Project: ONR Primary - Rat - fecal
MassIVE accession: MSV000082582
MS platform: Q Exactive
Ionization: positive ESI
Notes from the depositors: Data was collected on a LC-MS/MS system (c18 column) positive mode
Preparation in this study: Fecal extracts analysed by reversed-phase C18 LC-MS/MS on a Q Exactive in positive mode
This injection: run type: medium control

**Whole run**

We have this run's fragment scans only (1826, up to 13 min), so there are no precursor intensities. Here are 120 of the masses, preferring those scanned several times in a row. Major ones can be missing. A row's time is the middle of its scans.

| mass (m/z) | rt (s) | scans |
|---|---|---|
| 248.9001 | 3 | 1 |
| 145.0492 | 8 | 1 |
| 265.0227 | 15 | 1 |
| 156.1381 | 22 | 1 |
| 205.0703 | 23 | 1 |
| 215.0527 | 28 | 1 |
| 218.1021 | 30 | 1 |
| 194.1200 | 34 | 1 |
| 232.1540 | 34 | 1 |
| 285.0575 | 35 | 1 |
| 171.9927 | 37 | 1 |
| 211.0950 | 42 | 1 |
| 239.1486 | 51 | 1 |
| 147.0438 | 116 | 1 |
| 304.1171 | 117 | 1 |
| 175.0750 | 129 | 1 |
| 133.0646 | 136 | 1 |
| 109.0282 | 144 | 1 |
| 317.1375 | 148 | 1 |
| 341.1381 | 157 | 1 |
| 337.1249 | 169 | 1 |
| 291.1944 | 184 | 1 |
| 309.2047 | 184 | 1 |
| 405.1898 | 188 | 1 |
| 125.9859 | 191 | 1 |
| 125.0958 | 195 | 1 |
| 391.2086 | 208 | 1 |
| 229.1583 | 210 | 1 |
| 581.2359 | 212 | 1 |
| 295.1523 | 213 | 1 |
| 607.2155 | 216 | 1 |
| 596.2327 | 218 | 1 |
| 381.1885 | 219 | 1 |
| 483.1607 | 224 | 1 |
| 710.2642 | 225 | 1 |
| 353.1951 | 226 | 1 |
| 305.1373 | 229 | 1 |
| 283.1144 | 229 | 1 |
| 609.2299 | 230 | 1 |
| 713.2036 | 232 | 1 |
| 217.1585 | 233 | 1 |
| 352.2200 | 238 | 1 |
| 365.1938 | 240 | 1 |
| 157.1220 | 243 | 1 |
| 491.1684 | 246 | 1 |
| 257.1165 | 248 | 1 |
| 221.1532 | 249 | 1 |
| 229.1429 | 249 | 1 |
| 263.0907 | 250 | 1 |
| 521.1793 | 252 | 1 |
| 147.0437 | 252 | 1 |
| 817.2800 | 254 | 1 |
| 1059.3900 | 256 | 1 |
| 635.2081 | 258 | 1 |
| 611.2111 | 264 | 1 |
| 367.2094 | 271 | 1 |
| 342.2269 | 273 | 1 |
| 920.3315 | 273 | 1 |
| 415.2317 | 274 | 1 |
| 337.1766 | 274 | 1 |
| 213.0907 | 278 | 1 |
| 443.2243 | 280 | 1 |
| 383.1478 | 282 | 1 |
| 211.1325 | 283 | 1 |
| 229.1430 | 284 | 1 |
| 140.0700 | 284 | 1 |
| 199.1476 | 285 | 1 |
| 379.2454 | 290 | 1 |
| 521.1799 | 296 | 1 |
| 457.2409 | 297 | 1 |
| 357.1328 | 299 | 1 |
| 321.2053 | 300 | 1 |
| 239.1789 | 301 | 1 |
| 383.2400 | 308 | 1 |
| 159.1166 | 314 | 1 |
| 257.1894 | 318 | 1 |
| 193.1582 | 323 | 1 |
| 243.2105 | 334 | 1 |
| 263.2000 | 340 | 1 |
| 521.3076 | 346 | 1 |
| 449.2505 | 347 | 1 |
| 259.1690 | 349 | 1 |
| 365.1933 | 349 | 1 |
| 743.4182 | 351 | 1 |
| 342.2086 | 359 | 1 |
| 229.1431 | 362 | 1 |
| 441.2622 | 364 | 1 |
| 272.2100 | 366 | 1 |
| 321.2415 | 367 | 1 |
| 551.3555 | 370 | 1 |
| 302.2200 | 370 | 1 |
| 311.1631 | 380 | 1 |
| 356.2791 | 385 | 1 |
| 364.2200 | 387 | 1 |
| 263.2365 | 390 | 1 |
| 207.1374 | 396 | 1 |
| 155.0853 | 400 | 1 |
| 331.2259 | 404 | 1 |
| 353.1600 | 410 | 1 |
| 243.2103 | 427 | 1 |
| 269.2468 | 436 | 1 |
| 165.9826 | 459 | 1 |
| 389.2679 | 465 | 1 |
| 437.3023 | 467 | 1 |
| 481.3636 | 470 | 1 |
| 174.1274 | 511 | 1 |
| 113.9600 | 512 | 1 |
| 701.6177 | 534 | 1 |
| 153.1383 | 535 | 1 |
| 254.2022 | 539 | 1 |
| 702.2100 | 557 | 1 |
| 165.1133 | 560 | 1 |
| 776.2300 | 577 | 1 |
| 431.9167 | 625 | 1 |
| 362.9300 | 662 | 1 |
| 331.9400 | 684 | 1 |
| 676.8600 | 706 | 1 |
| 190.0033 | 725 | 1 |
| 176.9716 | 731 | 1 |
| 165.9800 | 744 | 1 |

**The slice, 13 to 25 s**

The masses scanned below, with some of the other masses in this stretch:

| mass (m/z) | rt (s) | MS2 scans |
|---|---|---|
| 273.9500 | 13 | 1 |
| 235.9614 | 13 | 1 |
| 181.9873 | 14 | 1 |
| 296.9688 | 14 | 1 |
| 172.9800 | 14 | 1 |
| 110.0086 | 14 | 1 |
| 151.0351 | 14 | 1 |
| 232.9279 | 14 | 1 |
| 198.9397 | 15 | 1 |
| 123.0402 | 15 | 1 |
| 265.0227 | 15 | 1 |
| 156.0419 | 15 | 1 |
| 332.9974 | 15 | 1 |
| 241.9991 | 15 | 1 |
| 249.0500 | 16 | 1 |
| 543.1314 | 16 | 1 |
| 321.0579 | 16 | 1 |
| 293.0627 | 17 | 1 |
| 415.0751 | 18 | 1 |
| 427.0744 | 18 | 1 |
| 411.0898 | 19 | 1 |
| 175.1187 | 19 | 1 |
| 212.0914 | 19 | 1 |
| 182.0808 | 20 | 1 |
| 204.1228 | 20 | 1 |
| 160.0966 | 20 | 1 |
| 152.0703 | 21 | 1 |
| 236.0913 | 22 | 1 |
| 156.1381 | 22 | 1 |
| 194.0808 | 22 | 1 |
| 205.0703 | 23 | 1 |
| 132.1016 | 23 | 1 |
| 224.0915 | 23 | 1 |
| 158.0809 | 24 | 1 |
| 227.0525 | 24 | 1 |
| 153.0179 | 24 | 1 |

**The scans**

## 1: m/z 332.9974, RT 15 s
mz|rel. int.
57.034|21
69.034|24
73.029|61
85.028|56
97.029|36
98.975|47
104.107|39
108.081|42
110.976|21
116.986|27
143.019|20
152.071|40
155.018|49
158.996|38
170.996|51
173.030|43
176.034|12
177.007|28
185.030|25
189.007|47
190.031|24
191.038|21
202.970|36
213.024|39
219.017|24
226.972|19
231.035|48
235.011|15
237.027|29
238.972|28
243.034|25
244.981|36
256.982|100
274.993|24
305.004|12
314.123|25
Mass differences fit CO to 305.004. Low-mass fragments fit 108.081 C7H10N+, 104.107 C5H14NO+, 97.029 C5H5O2+, 85.028 C4H5O2+, 73.029 C3H5O2+, 69.034 C4H5O+, 57.034 C3H5O+.

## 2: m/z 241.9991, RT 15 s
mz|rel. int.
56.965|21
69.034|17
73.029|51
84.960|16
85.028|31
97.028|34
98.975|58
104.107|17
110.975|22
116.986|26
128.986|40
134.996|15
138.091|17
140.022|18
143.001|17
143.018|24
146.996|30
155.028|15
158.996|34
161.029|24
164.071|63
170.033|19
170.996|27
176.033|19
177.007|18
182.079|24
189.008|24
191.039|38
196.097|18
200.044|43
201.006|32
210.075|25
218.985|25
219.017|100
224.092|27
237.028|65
Likely inorganic or metal-containing ion. A better scan would help confirm this.

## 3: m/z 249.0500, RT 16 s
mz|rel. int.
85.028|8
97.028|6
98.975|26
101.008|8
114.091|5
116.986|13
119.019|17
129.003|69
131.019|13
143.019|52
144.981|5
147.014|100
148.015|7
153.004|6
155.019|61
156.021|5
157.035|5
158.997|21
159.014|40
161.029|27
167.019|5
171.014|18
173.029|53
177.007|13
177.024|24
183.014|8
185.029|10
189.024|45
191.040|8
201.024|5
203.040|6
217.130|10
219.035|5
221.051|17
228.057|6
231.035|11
Low-mass fragments fit 97.028 C5H5O2+, 85.028 C4H5O2+.

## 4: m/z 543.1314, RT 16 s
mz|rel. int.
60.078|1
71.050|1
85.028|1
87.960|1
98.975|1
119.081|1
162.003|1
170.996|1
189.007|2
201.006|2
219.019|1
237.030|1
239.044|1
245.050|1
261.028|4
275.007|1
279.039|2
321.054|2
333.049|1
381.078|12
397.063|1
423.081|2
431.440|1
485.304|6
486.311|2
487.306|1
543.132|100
Best ion formula, uncertain: C18H32KO16+. A better scan would help confirm this.

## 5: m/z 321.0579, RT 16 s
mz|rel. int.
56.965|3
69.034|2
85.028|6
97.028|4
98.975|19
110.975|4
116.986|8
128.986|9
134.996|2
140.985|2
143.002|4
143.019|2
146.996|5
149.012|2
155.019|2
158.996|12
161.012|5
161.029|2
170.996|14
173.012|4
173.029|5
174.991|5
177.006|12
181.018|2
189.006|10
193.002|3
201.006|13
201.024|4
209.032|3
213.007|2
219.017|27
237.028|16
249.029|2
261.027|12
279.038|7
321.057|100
Likely metal adduct ion.

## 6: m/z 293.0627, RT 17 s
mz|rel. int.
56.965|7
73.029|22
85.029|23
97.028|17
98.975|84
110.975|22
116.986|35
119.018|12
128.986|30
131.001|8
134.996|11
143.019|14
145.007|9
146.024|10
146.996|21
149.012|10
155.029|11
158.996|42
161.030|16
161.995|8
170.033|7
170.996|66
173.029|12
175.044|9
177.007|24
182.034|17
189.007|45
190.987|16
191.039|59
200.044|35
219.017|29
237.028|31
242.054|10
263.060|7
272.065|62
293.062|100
Likely metal adduct ion.

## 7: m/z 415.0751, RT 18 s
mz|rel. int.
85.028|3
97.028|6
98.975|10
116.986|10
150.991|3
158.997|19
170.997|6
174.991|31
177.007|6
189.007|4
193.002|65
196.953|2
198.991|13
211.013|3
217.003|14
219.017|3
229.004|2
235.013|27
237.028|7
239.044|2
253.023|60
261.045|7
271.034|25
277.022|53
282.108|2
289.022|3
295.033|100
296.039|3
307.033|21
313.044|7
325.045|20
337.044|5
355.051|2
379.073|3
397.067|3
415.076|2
Mass differences fit C6H10O5 to 253.023, C6H12O6 to 235.013. Low-mass fragments fit 97.028 C5H5O2+.

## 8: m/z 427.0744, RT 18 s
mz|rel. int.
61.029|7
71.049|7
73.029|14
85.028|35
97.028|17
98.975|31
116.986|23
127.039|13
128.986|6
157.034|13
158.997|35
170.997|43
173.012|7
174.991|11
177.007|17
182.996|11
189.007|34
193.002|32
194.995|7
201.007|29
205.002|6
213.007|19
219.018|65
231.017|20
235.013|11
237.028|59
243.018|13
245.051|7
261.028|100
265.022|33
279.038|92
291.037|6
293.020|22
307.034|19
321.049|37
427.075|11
Mass differences fit C6H10O5 to 265.022. Low-mass fragments fit 127.039 C6H7O3+, 97.028 C5H5O2+, 85.028 C4H5O2+, 73.029 C3H5O2+, 71.049 C4H7O+, 61.029 C2H5O2+.

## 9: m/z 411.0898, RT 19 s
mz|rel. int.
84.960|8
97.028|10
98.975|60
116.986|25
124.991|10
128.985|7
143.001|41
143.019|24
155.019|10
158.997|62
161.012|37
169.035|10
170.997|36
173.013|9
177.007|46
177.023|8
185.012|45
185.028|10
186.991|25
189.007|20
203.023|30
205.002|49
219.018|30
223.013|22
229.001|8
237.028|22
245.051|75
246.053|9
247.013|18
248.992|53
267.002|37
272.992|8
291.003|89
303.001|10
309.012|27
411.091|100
Likely metal adduct ion.

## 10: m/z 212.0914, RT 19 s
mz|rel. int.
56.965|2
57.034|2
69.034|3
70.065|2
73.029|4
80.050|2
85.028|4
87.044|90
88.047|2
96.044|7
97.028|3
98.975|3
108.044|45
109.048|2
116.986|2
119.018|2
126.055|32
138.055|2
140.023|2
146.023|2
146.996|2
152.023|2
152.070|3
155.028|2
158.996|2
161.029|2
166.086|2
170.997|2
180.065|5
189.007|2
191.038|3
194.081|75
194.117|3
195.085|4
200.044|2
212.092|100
The ion is C10H14NO4+.
Peaks: 85.028 C4H5O2+ | 87.044 C4H7O2+ | 96.044 C5H6NO+ | 108.044 C6H6NO+ | 126.055 C6H8NO2+ (loss of C4H6O2) | 180.065 C9H10NO3+ (loss of CH4O) | 194.081 C10H12NO3+ (loss of H2O) | 212.092 C10H14NO4+ precursor
Candidates for C10H13NO4 [M+H]+, with the chance of each: 0.15 4-[2-formyl-5-(hydroxymethyl)pyrrol-1-yl]butanoic acid, O=Cc1ccc(CO)n1CCCC(=O)O | 0.08 4-[5-hydroxy-2-(hydroxymethyl)pyridin-1-ium-1-yl]butanoate, O=C([O-])CCC[n+]1cc(O)ccc1CO | 0.03 4-(3-hydroxy-2-methyl-4-oxo-1-pyridinyl)butanoic acid, Cc1c(O)c(=O)ccn1CCCC(=O)O | 0.74 other

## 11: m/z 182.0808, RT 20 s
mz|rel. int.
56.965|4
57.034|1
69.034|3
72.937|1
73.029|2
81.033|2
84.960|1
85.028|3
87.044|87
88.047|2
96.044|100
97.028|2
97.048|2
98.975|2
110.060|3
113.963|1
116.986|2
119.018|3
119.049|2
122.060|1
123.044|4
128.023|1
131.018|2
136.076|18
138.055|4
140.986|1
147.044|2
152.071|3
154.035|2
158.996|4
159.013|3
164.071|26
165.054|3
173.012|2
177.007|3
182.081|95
The ion is C9H12NO3+.
Peaks: 87.044 C4H7O2+ (loss of C5H5NO) | 96.044 C5H6NO+ (loss of C4H6O2) | 136.076 C8H10NO+ (loss of CH2O2) | 138.055 C7H8NO2+ (loss of C2H4O) | 164.071 C9H10NO2+ (loss of H2O) | 182.081 C9H12NO3+ precursor
Candidates for C9H11NO3 [M+H]+, with the chance of each: 0.06 4-(4-oxo-1-pyridinyl)butanoic acid, O=C(O)CCCn1ccc(=O)cc1 | 0.04 4-(2-oxo-1-pyridinyl)butanoic acid, O=C(O)CCCn1ccccc1=O | 0.04 O=C([O-])CCC[n+]1cccc(O)c1 (in silico) | 0.86 other

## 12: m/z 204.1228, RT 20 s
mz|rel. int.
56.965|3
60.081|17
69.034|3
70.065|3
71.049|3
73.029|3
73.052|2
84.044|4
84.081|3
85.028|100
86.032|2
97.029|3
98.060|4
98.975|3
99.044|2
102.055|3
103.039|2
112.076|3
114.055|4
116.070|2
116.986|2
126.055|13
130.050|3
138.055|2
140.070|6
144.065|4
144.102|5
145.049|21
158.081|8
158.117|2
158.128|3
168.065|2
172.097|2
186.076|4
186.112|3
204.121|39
The ion is C9H18NO4+.
Peaks: 60.081 C3H10N+ | 84.044 C4H6NO+ | 85.028 C4H5O2+ | 98.060 C5H8NO+ | 114.055 C5H8NO2+ (loss of C4H10O2) | 126.055 C6H8NO2+ | 140.070 C7H10NO2+ | 144.102 C7H14NO2+ (loss of C2H4O2) | 145.049 C6H9O4+ (loss of C3H9N) | 158.081 C7H12NO3+ (loss of C2H6O) | 204.121 C9H18NO4+ precursor

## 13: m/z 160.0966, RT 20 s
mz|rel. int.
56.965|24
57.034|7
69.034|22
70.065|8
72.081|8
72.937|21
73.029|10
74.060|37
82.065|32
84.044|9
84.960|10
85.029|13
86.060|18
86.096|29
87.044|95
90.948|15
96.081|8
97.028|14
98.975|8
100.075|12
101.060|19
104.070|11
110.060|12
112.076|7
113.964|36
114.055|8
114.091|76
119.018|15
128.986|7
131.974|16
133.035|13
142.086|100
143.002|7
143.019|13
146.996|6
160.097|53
C7H14NO3+; most likely C7H13NO3 as [M+H]+. No structure assigned.
Peaks: 57.034 C3H5O+ | 69.034 C4H5O+ (loss of C3H9NO2) | 70.065 C4H8N+ (loss of C3H6O3) | 72.081 C4H10N+ (loss of C3H4O3) | 73.029 C3H5O2+ (loss of C4H9NO) | 74.060 C3H8NO+ (loss of C4H6O2) | 82.065 C5H8N+ (loss of C2H6O3) | 84.044 C4H6NO+ (loss of C3H8O2) | 85.029 C4H5O2+ (loss of C3H9NO) | 86.060 C4H8NO+ (loss of C3H6O2) | 86.096 C5H12N+ (loss of C2H2O3) | 87.044 C4H7O2+ (loss of C3H7NO) | 96.081 C6H10N+ (loss of CH2O2 + H2O) | 97.028 C5H5O2+ | 100.075 C5H10NO+ (loss of C2H4O2) | 101.060 C5H9O2+ (loss of C2H5NO) | 104.070 C4H10NO2+ (loss of C3H4O) | 110.060 C6H8NO+ | 112.076 C6H10NO+ (loss of CH4O2) | 114.055 C5H8NO2+ (loss of C2H6O) | 114.091 C6H12NO+ (loss of CH2O2) | 142.086 C7H12NO2+ (loss of H2O) | 160.097 C7H14NO3+ precursor

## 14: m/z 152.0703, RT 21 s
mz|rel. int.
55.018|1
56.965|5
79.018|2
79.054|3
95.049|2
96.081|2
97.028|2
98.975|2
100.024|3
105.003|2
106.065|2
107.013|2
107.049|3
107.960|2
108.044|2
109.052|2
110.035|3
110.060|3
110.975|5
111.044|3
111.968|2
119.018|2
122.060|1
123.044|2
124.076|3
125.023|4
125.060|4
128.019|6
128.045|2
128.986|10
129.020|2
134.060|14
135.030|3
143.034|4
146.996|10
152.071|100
C8H10NO2+; most likely C8H9NO2 as [M+H]+. No structure assigned.

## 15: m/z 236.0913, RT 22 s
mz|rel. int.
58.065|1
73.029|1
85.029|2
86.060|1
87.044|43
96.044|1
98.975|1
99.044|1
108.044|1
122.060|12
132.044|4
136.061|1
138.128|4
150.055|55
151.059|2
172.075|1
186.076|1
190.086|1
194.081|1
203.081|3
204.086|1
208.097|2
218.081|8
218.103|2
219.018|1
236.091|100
The ion is C12H14NO4+.
Peaks: 87.044 C4H7O2+ | 122.060 C7H8NO+ | 132.044 C8H6NO+ | 150.055 C8H8NO2+ (loss of C4H6O2) | 218.081 C12H12NO3+ (loss of H2O) | 236.091 C12H14NO4+ precursor

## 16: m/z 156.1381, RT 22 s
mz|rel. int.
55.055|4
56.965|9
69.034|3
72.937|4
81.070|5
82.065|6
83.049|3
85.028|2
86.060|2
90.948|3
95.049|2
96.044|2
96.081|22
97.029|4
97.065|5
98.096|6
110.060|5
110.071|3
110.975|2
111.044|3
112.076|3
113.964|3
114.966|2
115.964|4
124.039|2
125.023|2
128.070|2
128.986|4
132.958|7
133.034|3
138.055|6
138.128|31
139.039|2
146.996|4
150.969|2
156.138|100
The ion is C9H18NO+.
Peaks: 55.055 C4H7+ | 69.034 C4H5O+ (loss of C5H13N) | 81.070 C6H9+ (loss of C3H9NO) | 82.065 C5H8N+ (loss of C4H10O) | 83.049 C5H7O+ (loss of C4H11N) | 86.060 C4H8NO+ (loss of C5H10) | 96.081 C6H10N+ (loss of C3H8O) | 97.065 C6H9O+ (loss of C3H9N) | 98.096 C6H12N+ (loss of C3H6O) | 112.076 C6H10NO+ (loss of C3H8) | 138.128 C9H16N+ (loss of H2O) | 156.138 C9H18NO+ precursor

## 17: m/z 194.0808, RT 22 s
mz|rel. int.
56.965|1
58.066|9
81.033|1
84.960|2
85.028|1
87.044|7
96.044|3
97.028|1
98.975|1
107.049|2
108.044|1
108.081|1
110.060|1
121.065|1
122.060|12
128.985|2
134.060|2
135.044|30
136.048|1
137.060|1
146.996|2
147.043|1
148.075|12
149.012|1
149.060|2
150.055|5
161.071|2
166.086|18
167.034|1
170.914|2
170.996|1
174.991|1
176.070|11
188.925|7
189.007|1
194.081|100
The ion is C10H12NO3+.
Peaks: 58.066 C3H8N+ | 87.044 C4H7O2+ | 96.044 C5H6NO+ (loss of C5H6O2) | 107.049 C7H7O+ (loss of C3H5NO2) | 122.060 C7H8NO+ (loss of C3H4O2) | 134.060 C8H8NO+ (loss of C2H4O2) | 135.044 C8H7O2+ (loss of C2H5NO) | 137.060 C8H9O2+ (loss of C2H3NO) | 148.075 C9H10NO+ (loss of CH2O2) | 149.060 C9H9O2+ (loss of CH3NO) | 150.055 C8H8NO2+ (loss of C2H4O) | 166.086 C9H12NO2+ (loss of CO) | 176.070 C10H10NO2+ (loss of H2O) | 194.081 C10H12NO3+ precursor

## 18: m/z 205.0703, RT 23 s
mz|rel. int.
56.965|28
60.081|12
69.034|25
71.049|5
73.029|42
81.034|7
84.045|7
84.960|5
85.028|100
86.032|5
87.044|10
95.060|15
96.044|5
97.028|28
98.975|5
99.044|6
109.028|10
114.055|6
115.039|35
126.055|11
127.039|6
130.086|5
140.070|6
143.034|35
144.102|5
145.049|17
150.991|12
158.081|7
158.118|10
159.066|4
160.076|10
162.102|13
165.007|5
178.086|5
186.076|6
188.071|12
The ion is C8H13O6+.
Peaks: 69.034 C4H5O+ | 71.049 C4H7O+ | 73.029 C3H5O2+ | 81.034 C5H5O+ | 85.028 C4H5O2+ | 87.044 C4H7O2+ | 97.028 C5H5O2+ | 99.044 C5H7O2+ | 109.028 C6H5O2+ | 115.039 C5H7O3+ (loss of C3H6O3) | 127.039 C6H7O3+ (loss of C2H6O3) | 143.034 C6H7O4+ (loss of C2H6O2) | 145.049 C6H9O4+ (loss of C2H4O2) | 159.066 C7H11O4+ (loss of CH2O2)

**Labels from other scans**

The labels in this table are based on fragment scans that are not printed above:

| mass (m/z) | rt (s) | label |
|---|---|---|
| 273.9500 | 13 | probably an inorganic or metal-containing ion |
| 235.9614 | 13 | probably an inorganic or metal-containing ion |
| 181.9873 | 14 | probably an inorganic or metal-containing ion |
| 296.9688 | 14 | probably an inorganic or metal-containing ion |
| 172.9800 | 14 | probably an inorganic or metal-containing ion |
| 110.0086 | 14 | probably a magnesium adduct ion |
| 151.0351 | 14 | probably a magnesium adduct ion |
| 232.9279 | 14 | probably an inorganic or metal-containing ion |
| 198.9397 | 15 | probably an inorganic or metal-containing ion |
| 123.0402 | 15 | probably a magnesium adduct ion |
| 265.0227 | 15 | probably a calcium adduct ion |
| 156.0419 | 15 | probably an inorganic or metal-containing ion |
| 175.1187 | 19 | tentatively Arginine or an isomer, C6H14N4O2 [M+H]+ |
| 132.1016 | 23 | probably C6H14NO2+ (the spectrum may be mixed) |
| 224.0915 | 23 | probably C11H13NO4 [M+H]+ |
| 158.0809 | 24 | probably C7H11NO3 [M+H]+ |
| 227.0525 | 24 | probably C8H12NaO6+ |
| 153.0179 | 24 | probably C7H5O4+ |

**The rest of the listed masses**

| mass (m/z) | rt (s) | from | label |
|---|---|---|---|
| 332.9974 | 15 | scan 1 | unlabelled |
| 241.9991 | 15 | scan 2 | probably an inorganic or metal-containing ion |
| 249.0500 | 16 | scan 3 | unlabelled |
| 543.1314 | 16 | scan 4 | tentatively C18H32KO16+ |
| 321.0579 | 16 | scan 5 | probably a metal adduct ion |
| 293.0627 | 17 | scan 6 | probably a metal adduct ion |
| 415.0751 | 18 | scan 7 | unlabelled |
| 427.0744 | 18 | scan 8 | unlabelled |
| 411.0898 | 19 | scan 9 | probably a metal adduct ion |
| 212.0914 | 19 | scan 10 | C10H14NO4+ |
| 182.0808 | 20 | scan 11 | C9H12NO3+ |
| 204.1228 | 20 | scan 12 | C9H18NO4+ |
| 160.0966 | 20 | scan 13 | probably C7H13NO3 [M+H]+ |
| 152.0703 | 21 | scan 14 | probably C8H9NO2 [M+H]+ |
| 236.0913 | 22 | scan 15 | C12H14NO4+ |
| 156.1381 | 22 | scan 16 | C9H18NO+ |
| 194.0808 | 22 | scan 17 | C10H12NO3+ |
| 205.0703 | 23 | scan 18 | C8H13O6+ |